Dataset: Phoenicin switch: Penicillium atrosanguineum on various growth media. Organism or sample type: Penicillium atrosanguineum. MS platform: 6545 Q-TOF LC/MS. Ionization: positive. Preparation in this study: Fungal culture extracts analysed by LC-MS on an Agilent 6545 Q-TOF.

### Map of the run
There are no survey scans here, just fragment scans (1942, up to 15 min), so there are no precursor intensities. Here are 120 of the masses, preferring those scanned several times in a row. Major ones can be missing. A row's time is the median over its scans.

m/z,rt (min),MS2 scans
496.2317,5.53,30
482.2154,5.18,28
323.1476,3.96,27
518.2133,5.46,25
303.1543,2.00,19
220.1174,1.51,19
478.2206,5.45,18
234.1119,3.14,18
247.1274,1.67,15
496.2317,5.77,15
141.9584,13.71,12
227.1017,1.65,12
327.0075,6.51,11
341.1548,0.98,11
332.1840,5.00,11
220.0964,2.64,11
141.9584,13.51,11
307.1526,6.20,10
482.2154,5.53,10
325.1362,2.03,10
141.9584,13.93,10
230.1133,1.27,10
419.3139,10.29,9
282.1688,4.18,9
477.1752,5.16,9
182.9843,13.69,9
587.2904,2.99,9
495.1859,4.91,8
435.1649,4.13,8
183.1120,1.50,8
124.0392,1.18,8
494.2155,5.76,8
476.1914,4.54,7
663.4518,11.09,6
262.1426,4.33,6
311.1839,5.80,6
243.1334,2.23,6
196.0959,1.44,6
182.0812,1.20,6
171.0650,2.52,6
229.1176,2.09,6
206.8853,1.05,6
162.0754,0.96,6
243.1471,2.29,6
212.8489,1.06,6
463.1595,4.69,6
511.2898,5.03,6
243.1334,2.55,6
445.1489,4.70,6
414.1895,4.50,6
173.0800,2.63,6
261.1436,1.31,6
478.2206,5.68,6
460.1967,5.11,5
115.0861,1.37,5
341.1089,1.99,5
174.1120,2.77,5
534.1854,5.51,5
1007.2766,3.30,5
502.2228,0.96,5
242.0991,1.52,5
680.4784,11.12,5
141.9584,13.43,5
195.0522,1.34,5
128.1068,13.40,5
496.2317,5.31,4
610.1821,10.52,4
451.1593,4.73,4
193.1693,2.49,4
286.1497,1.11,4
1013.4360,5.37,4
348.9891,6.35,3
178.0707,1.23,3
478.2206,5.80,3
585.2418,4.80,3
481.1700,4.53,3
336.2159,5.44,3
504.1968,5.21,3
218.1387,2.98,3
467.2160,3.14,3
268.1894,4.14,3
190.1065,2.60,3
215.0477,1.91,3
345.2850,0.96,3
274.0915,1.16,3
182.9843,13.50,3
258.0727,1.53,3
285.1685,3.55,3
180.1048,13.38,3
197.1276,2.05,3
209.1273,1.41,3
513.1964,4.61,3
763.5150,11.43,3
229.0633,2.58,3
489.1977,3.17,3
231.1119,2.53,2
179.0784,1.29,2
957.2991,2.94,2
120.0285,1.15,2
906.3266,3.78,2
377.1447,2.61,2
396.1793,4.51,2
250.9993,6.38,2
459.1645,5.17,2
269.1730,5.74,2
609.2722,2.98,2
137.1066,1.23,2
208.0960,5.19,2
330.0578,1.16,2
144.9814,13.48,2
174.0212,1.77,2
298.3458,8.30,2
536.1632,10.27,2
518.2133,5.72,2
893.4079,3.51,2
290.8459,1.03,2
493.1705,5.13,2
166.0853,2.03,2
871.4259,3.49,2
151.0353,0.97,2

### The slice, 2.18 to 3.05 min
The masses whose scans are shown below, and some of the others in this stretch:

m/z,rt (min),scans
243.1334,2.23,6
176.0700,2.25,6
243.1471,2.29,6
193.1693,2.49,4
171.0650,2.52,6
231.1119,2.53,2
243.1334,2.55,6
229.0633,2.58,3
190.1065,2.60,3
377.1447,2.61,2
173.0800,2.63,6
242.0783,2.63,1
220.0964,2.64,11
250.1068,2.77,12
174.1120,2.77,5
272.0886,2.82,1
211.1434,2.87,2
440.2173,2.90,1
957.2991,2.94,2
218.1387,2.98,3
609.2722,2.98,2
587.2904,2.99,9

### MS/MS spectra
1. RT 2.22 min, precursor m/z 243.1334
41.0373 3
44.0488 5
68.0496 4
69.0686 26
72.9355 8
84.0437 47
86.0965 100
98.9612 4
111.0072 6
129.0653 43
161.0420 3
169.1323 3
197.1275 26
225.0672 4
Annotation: Likely formula C11H18N2O4 ([M+H]+, ion C11H19N2O4+). Likely class: Carboxylic acids and derivatives.
Candidates for C11H18N2O4 [M+H]+, with the chance of each: 0.07 3-(5-butan-2-yl-3,6-dioxopiperazin-2-yl)propanoic acid, CCC(C)C1NC(=O)C(CCC(=O)O)NC1=O; 0.06 PyroglutamylIsoleucine, CCC(C)C(NC(=O)C1CCC(=O)N1)C(=O)O; 0.05 Pyroglutamylleucine, CC(C)CC(NC(=O)C1CCC(=O)N1)C(=O)O; 0.82 something else
Peaks: 44.0488 C2H6N+ loss of C9H13NO4; 68.0496 C4H6N+ loss of C7H13NO4; 84.0437 C4H6NO+ loss of C7H13NO3; 86.0965 C5H12N+ loss of C6H7NO4; 111.0072 C5H3O3+ loss of C6H16N2O; 129.0653 C5H9N2O2+ loss of C6H10O2; 197.1275 C10H17N2O2+ loss of CH2O2

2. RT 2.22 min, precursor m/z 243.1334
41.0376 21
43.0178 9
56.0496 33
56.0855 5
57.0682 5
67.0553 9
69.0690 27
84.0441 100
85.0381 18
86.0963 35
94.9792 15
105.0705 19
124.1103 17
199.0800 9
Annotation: Likely formula C11H18N2O4 ([M+H]+, ion C11H19N2O4+). This scan alone may not settle the call.
Candidates for C11H18N2O4 [M+H]+, with the chance of each: 0.07 3-(5-butan-2-yl-3,6-dioxopiperazin-2-yl)propanoic acid, CCC(C)C1NC(=O)C(CCC(=O)O)NC1=O; 0.05 PyroglutamylIsoleucine, CCC(C)C(NC(=O)C1CCC(=O)N1)C(=O)O; 0.05 Pyroglutamylleucine, CC(C)CC(NC(=O)C1CCC(=O)N1)C(=O)O; 0.83 something else
Peaks: 41.0376 C3H5+; 43.0178 C2H3O+; 56.0496 C3H6N+ loss of C8H13NO4; 69.0690 C5H9+ loss of C6H10N2O4; 84.0441 C4H6NO+ loss of C7H13NO3; 86.0963 C5H12N+ loss of C6H7NO4; 105.0705 C8H9+ loss of C3H10N2O4

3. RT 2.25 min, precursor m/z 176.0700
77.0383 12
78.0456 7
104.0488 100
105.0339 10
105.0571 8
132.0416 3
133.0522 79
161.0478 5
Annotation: Likely formula C10H9NO2 ([M+H]+, ion C10H10NO2+).
Peaks: 77.0383 C6H5+ loss of C4H5NO2; 104.0488 C7H6N+ loss of C3H4O2; 105.0339 C7H5O+ loss of C3H5NO; 133.0522 C8H7NO+•

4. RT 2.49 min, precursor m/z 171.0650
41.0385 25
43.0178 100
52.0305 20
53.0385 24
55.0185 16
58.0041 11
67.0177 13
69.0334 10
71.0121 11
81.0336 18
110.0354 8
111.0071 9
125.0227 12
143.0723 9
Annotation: Likely formula C8H10O4 ([M+H]+, ion C8H11O4+).
Candidates for C8H10O4 [M+H]+, with the chance of each: 0.23 2,3-dimethoxy-6-methylpyran-4-one, COc1oc(C)cc(=O)c1OC; 0.04 COc1c(CO)oc(C)cc1=O (in silico); 0.73 something else
Peaks: 41.0385 C3H5+ loss of C5H6O4; 43.0178 C2H3O+ loss of C6H8O3; 53.0385 C4H5+ loss of C4H6O4; 55.0185 C3H3O+ loss of C5H8O3; 67.0177 C4H3O+ loss of C4H8O3; 69.0334 C4H5O+ loss of C4H6O3; 71.0121 C3H3O2+ loss of C5H8O2; 81.0336 C5H5O+ loss of C3H6O3; 111.0071 C5H3O3+ loss of C3H8O; 125.0227 C6H5O3+ loss of C2H6O

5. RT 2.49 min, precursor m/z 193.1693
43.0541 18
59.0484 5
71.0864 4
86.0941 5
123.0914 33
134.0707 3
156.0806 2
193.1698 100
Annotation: Composition C12H21N2+; not identified further.
Peaks: 43.0541 C3H7+ loss of C9H14N2; 71.0864 C5H11+ loss of C7H10N2; 123.0914 C7H11N2+ loss of C5H10; 193.1698 C12H21N2+ precursor

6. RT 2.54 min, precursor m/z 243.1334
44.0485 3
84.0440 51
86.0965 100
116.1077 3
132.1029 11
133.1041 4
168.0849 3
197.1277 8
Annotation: Composition C11H19N2O4+; not identified further.
Peaks: 84.0440 C4H6NO+ loss of C7H13NO3; 86.0965 C5H12N+ loss of C6H7NO4; 197.1277 C10H17N2O2+ loss of CH2O2

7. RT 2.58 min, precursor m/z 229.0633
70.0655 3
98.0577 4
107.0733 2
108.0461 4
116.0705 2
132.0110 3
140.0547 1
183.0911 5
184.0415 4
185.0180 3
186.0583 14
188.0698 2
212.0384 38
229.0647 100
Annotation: Composition C9H13N2O3S+; not identified further. Likely class: Carboxylic acids and derivatives.
Peaks: 70.0655 C4H8N+ loss of C5H5NO3S; 116.0705 C5H10NO2+ loss of C4H3NOS; 132.0110 C4H6NO2S+ loss of C5H7NO; 186.0583 C8H12NO2S+ loss of HNCO; 212.0384 C9H10NO3S+ loss of NH3; 229.0647 C9H13N2O3S+ precursor

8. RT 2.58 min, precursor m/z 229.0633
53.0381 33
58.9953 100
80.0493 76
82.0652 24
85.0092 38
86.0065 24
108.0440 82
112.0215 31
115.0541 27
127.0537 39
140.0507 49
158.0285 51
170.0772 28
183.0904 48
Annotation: Tentative composition C9H13N2O3S+.
Peaks: 53.0381 C4H5+ loss of C5H8N2O3S; 58.9953 C2H3S+ loss of C7H10N2O3; 80.0493 C5H6N+ loss of C4H7NO3S; 82.0652 C5H8N+ loss of C4H5NO3S; 86.0065 C3H4NS+ loss of C6H9NO3; 108.0440 C6H6NO+ loss of C3H7NO2S; 112.0215 C5H6NS+ loss of C4H7NO3; 115.0541 C9H7+

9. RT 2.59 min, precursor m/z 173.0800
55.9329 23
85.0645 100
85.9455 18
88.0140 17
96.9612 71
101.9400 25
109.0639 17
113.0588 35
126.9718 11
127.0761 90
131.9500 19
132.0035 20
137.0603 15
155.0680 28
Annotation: Likely formula C8H12O4 ([M+H]+, ion C8H13O4+). This scan alone may not settle the call.
Peaks: 85.0645 C5H9O+ loss of C3H4O3; 109.0639 C7H9O+ loss of CH2O2 + H2O; 113.0588 C6H9O2+ loss of C2H4O2; 127.0761 C7H11O2+ loss of CH2O2; 137.0603 C8H9O2+ loss of 2 H2O

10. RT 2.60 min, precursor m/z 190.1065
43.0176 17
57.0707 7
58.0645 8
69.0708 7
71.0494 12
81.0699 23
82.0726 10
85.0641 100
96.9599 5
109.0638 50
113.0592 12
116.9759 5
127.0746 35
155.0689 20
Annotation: Likely formula C8H12O4 ([M+NH4]+, ion C8H16NO4+).
Candidates for C8H12O4 [M+NH4]+, with the chance of each: 0.09 CC1(CCC(=O)O)CCC(=O)O1 (in silico); 0.04 CC1(C)OC(=O)CC1CC(=O)O; 0.03 3-Isopropenylpentanedioic acid, C=C(C)C(CC(=O)O)CC(=O)O; 0.84 something else
Peaks: 43.0176 C2H3O+ loss of C6H13NO3; 57.0707 C4H9+ loss of C4H7NO4; 71.0494 C4H7O+ loss of C4H9NO3; 81.0699 C6H9+ loss of C2H7NO4; 85.0641 C5H9O+ loss of C3H7NO3; 109.0638 C7H9O+; 113.0592 C6H9O2+ loss of C2H7NO2; 127.0746 C7H11O2+ loss of CH5NO2

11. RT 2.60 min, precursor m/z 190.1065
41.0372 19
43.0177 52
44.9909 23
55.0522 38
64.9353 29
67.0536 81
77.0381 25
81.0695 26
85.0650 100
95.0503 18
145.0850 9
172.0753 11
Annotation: Composition C8H16NO4+; not identified further.
Peaks: 43.0177 C2H3O+ loss of C6H13NO3; 67.0536 C5H7+ loss of C3H9NO4; 77.0381 C6H5+; 81.0695 C6H9+ loss of C2H7NO4; 85.0650 C5H9O+ loss of C3H7NO3; 145.0850 C7H13O3+ loss of CH3NO

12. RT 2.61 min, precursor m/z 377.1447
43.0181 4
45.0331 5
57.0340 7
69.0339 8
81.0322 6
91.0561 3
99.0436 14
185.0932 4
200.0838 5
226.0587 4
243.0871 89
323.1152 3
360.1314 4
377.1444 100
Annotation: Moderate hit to Riboflavin, Cc1cc2nc3c(O)nc(=O)nc-3n(CC(O)C(O)C(O)CO)c2cc1C; C17H20N4O6 as [M+H]+. The formula is firmer than the structure.
Peaks: 57.0340 C3H5O+; 69.0339 C4H5O+; 99.0436 C5H7O2+; 377.1444 C17H21N4O6+ precursor

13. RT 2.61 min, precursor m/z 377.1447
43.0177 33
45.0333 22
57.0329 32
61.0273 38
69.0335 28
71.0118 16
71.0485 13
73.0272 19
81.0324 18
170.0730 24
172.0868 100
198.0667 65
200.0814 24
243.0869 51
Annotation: C17H20N4O6, [M+H]+: Riboflavin or an isomer (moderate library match). Cc1cc2nc3c(O)nc(=O)nc-3n(CC(O)C(O)C(O)CO)c2cc1C. Compound class: Pteridines and derivatives.
Peaks: 43.0177 C2H3O+; 45.0333 C2H5O+; 57.0329 C3H5O+; 69.0335 C4H5O+; 71.0118 C3H3O2+; 71.0485 C4H7O+; 81.0324 C3H3N3+•; 170.0730 C12H10O+•; 172.0868 C10H10N3+; 198.0667 C11H8N3O+ loss of C6H13NO5; 200.0814 C11H10N3O+ loss of C6H11NO5

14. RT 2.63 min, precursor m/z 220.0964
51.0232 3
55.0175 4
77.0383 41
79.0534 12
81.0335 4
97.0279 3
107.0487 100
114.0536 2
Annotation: Tentative composition C12H14NO3+.
Peaks: 77.0383 C6H5+ loss of C6H9NO3; 79.0534 C6H7+ loss of C6H7NO3; 107.0487 C7H7O+ loss of C5H7NO2

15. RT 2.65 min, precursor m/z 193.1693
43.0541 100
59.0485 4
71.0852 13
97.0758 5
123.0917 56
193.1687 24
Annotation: Composition C12H21N2+; not identified further.
Peaks: 43.0541 C3H7+ loss of C9H14N2; 71.0852 C5H11+ loss of C7H10N2; 97.0758 C5H9N2+ loss of C7H12; 123.0917 C7H11N2+ loss of C5H10; 193.1687 C12H21N2+ precursor

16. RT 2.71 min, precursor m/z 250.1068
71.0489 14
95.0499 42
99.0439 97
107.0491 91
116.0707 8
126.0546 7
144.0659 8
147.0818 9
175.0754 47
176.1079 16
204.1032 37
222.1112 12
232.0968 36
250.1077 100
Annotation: Composition C13H16NO4+; not identified further.
Peaks: 71.0489 C4H7O+ loss of C9H9NO3; 95.0499 C6H7O+ loss of C7H9NO3; 99.0439 C5H7O2+ loss of C8H9NO2; 107.0491 C7H7O+ loss of C6H9NO3; 116.0707 C5H10NO2+ loss of C8H6O2; 126.0546 C6H8NO2+ loss of C7H8O2; 144.0659 C6H10NO3+ loss of C7H6O; 175.0754 C11H11O2+ loss of C2H5NO2; 176.1079 C11H14NO+ loss of C2H2O3; 232.0968 C13H14NO3+ loss of H2O; 250.1077 C13H16NO4+ precursor

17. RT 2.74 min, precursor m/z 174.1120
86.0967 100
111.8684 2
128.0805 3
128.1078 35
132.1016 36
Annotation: Tentatively N-acetyl-l-leucine, CC(=O)NC(CC(C)C)C(=O)O or a related isomer (C8H15NO3, [M+H]+). Likely class: Carboxylic acids and derivatives.
Peaks: 86.0967 C5H12N+ loss of C3H4O3; 128.1078 C7H14NO+ loss of CH2O2; 132.1016 C6H14NO2+ loss of C2H2O

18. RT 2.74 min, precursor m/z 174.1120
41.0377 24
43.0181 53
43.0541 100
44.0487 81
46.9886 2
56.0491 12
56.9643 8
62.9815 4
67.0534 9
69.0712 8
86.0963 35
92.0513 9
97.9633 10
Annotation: Neutral formula C8H15NO3 ([M+H]+); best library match N-acetyl-l-leucine, SMILES C(C)(C)CC(NC(C)=O)C(=O)O. Regioisomers cannot be ruled out by MS2. (Carboxylic acids and derivatives).
Peaks: 41.0377 C3H5+ loss of C5H11NO3; 43.0181 C2H3O+ loss of C6H13NO2; 43.0541 C3H7+ loss of C5H9NO3; 44.0487 C2H6N+ loss of C6H10O3; 86.0963 C5H12N+ loss of C3H4O3

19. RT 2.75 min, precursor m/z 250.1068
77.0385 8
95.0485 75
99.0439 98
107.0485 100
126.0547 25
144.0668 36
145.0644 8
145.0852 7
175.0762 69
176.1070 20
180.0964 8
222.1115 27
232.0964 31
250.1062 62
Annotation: Composition C13H16NO4+; not identified further.
Peaks: 77.0385 C6H5+ loss of C7H11NO4; 95.0485 C6H7O+ loss of C7H9NO3; 99.0439 C5H7O2+ loss of C8H9NO2; 107.0485 C7H7O+ loss of C6H9NO3; 126.0547 C6H8NO2+ loss of C7H8O2; 145.0644 C10H9O+ loss of C3H7NO3; 145.0852 C7H13O3+ loss of C6H3NO; 175.0762 C11H11O2+ loss of C2H5NO2; 176.1070 C11H14NO+ loss of C2H2O3; 222.1115 C12H16NO3+ loss of CO; 232.0964 C13H14NO3+ loss of H2O; 250.1062 C13H16NO4+ precursor

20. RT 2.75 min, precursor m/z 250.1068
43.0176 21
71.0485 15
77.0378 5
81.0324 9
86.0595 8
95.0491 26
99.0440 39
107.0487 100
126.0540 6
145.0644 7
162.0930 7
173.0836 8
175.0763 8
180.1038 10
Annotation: Tentative composition C13H16NO4+.
Peaks: 43.0176 C2H3O+; 71.0485 C4H7O+ loss of C9H9NO3; 77.0378 C6H5+ loss of C7H11NO4; 86.0595 C4H8NO+ loss of C9H8O3; 95.0491 C6H7O+ loss of C7H9NO3; 99.0440 C5H7O2+ loss of C8H9NO2; 107.0487 C7H7O+ loss of C6H9NO3; 126.0540 C6H8NO2+ loss of C7H8O2; 145.0644 C10H9O+ loss of C3H7NO3

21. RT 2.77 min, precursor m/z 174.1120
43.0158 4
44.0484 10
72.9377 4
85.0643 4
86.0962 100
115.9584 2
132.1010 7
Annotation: Likely formula C8H15NO3 ([M+H]+, ion C8H16NO3+).
Peaks: 85.0643 C5H9O+ loss of C3H7NO2; 86.0962 C5H12N+ loss of C3H4O3; 132.1010 C6H14NO2+ loss of C2H2O

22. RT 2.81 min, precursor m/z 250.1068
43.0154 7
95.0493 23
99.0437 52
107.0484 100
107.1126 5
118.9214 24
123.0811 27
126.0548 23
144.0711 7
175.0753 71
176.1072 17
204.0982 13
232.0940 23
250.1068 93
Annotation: Composition C13H16NO4+; not identified further.
Peaks: 95.0493 C6H7O+ loss of C7H9NO3; 99.0437 C5H7O2+ loss of C8H9NO2; 107.0484 C7H7O+ loss of C6H9NO3; 123.0811 C8H11O+ loss of C5H5NO3; 126.0548 C6H8NO2+ loss of C7H8O2; 175.0753 C11H11O2+ loss of C2H5NO2; 176.1072 C11H14NO+ loss of C2H2O3; 250.1068 C13H16NO4+ precursor

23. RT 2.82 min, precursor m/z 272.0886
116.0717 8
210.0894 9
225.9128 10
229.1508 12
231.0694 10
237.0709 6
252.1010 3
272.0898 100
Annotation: Composition C13H15NNaO4+; not identified further. This ion alone may not settle the call.

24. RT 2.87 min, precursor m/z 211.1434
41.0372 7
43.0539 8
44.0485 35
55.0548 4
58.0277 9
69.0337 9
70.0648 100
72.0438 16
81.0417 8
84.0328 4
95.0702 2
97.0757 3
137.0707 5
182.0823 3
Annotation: Tentatively Cyclo(proline-leucine), CC(C)CC1NC(=O)C2CCCN2C1=O or a related isomer (C11H18N2O2, [M+H]+). Likely class: Carboxylic acids and derivatives.
Peaks: 43.0539 C3H7+ loss of C8H12N2O2; 44.0485 C2H6N+ loss of C9H13NO2; 55.0548 C4H7+ loss of C7H12N2O2; 69.0337 C4H5O+ loss of C7H14N2O; 70.0648 C4H8N+ loss of C7H11NO2; 72.0438 C3H6NO+ loss of C8H13NO; 137.0707 C7H9N2O+ loss of C4H10O

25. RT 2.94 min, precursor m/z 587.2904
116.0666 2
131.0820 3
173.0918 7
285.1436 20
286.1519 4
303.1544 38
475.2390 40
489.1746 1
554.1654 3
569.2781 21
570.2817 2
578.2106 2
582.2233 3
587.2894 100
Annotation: Likely formula C26H42N4O11 ([M+H]+, ion C26H43N4O11+).
Candidates for C26H42N4O11 [M+H]+, with the chance of each: 0.22 CC(=O)NC(CCCN(O)C(=O)C=C(C)CCOC(=O)C(CCCN(O)C(=O)C=C(C)CCO)NC(C)=O)C(=O)O (in silico); 0.78 something else
Peaks: 131.0820 C5H11N2O2+; 173.0918 C7H13N2O3+; 285.1436 C13H21N2O5+; 286.1519 C13H22N2O5+•; 303.1544 C13H23N2O6+; 475.2390 C20H35N4O9+ loss of C6H8O2; 587.2894 C26H43N4O11+ precursor

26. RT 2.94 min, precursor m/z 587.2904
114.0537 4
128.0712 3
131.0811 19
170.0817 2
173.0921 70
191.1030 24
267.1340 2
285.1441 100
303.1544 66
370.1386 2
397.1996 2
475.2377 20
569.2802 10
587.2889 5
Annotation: Likely formula C26H42N4O11 ([M+H]+, ion C26H43N4O11+).
Candidates for C26H42N4O11 [M+H]+, with the chance of each: 0.22 CC(=O)NC(CCCN(O)C(=O)C=C(C)CCOC(=O)C(CCCN(O)C(=O)C=C(C)CCO)NC(C)=O)C(=O)O (in silico); 0.78 something else
Peaks: 131.0811 C5H11N2O2+; 173.0921 C7H13N2O3+; 191.1030 C7H15N2O4+; 285.1441 C13H21N2O5+; 303.1544 C13H23N2O6+; 569.2802 C26H41N4O10+ loss of H2O; 587.2889 C26H43N4O11+ precursor

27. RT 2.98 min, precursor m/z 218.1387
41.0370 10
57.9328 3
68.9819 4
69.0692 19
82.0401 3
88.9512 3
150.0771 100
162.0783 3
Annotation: Likely formula C11H15N5 ([M+H]+, ion C11H16N5+). Likely class: Imidazopyrimidines. This scan alone may not settle the call.
Peaks: 69.0692 C5H9+ loss of C6H7N5; 150.0771 C6H8N5+ loss of C5H8

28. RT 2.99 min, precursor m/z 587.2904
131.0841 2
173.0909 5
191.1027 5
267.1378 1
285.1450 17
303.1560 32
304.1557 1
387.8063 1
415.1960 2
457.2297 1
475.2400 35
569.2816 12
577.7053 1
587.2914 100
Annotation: Likely formula C26H42N4O11 ([M+H]+, ion C26H43N4O11+). Likely class: Carboxylic acids and derivatives.
Candidates for C26H42N4O11 [M+H]+, with the chance of each: 0.21 CC(=O)NC(CCCN(O)C(=O)C=C(C)CCOC(=O)C(CCCN(O)C(=O)C=C(C)CCO)NC(C)=O)C(=O)O (in silico); 0.79 something else
Peaks: 191.1027 C7H15N2O4+; 285.1450 C13H21N2O5+; 415.1960 C20H31O9+ loss of C6H12N4O2; 475.2400 C20H35N4O9+ loss of C6H8O2; 569.2816 C26H41N4O10+ loss of H2O; 587.2914 C26H43N4O11+ precursor

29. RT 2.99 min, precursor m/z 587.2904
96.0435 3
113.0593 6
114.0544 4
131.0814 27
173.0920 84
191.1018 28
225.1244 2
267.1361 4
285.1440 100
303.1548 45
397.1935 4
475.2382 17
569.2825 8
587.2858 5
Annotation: Likely formula C26H42N4O11 ([M+H]+, ion C26H43N4O11+).
Candidates for C26H42N4O11 [M+H]+, with the chance of each: 0.22 CC(=O)NC(CCCN(O)C(=O)C=C(C)CCOC(=O)C(CCCN(O)C(=O)C=C(C)CCO)NC(C)=O)C(=O)O (in silico); 0.78 something else
Peaks: 113.0593 C6H9O2+; 131.0814 C5H11N2O2+; 173.0920 C7H13N2O3+; 191.1018 C7H15N2O4+; 285.1440 C13H21N2O5+; 303.1548 C13H23N2O6+; 475.2382 C20H35N4O9+ loss of C6H8O2; 569.2825 C26H41N4O10+ loss of H2O; 587.2858 C26H43N4O11+ precursor

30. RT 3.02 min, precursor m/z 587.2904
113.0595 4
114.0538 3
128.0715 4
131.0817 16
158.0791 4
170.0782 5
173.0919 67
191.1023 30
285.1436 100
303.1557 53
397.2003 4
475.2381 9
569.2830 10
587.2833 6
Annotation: Likely formula C26H42N4O11 ([M+H]+, ion C26H43N4O11+).
Candidates for C26H42N4O11 [M+H]+, with the chance of each: 0.22 CC(=O)NC(CCCN(O)C(=O)C=C(C)CCOC(=O)C(CCCN(O)C(=O)C=C(C)CCO)NC(C)=O)C(=O)O (in silico); 0.78 something else
Peaks: 113.0595 C6H9O2+; 131.0817 C5H11N2O2+; 173.0919 C7H13N2O3+; 191.1023 C7H15N2O4+; 285.1436 C13H21N2O5+; 303.1557 C13H23N2O6+; 397.2003 C24H29O5+; 475.2381 C20H35N4O9+ loss of C6H8O2; 569.2830 C26H41N4O10+ loss of H2O

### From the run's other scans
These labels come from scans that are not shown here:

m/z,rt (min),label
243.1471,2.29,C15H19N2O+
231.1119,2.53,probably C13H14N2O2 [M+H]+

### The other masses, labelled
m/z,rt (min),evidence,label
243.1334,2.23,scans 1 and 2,probably C11H18N2O4 [M+H]+
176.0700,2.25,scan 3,probably C10H9NO2 [M+H]+
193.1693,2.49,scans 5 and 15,C12H21N2+
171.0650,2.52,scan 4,probably C8H10O4 [M+H]+
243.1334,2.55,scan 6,C11H19N2O4+
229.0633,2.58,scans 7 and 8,C9H13N2O3S+
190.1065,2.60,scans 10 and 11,probably C8H12O4 [M+NH4]+
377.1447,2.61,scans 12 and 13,"tentatively Riboflavin or an isomer, C17H20N4O6 [M+H]+"
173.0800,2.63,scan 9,probably C8H12O4 [M+H]+
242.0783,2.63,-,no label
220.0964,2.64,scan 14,tentatively C12H14NO3+
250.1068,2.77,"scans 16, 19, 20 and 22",C13H16NO4+
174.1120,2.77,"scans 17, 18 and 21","putatively N-acetyl-l-leucine or an isomer, C8H15NO3 [M+H]+"
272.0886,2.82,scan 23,probably C13H15NNaO4+
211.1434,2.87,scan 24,"tentatively Cyclo(proline-leucine) or an isomer, C11H18N2O2 [M+H]+"
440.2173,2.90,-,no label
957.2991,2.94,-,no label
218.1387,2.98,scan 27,probably C11H15N5 [M+H]+
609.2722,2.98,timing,probably [M+Na]+ of the molecule that gives 587.2904 (C26H42N4O11)
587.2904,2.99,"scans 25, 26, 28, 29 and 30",probably C26H42N4O11 [M+H]+

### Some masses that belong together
- At 2.99 min, 2 masses probably come from one molecule, C26H42N4O11: 587.2904 [M+H]+ and 609.2722 [M+Na]+.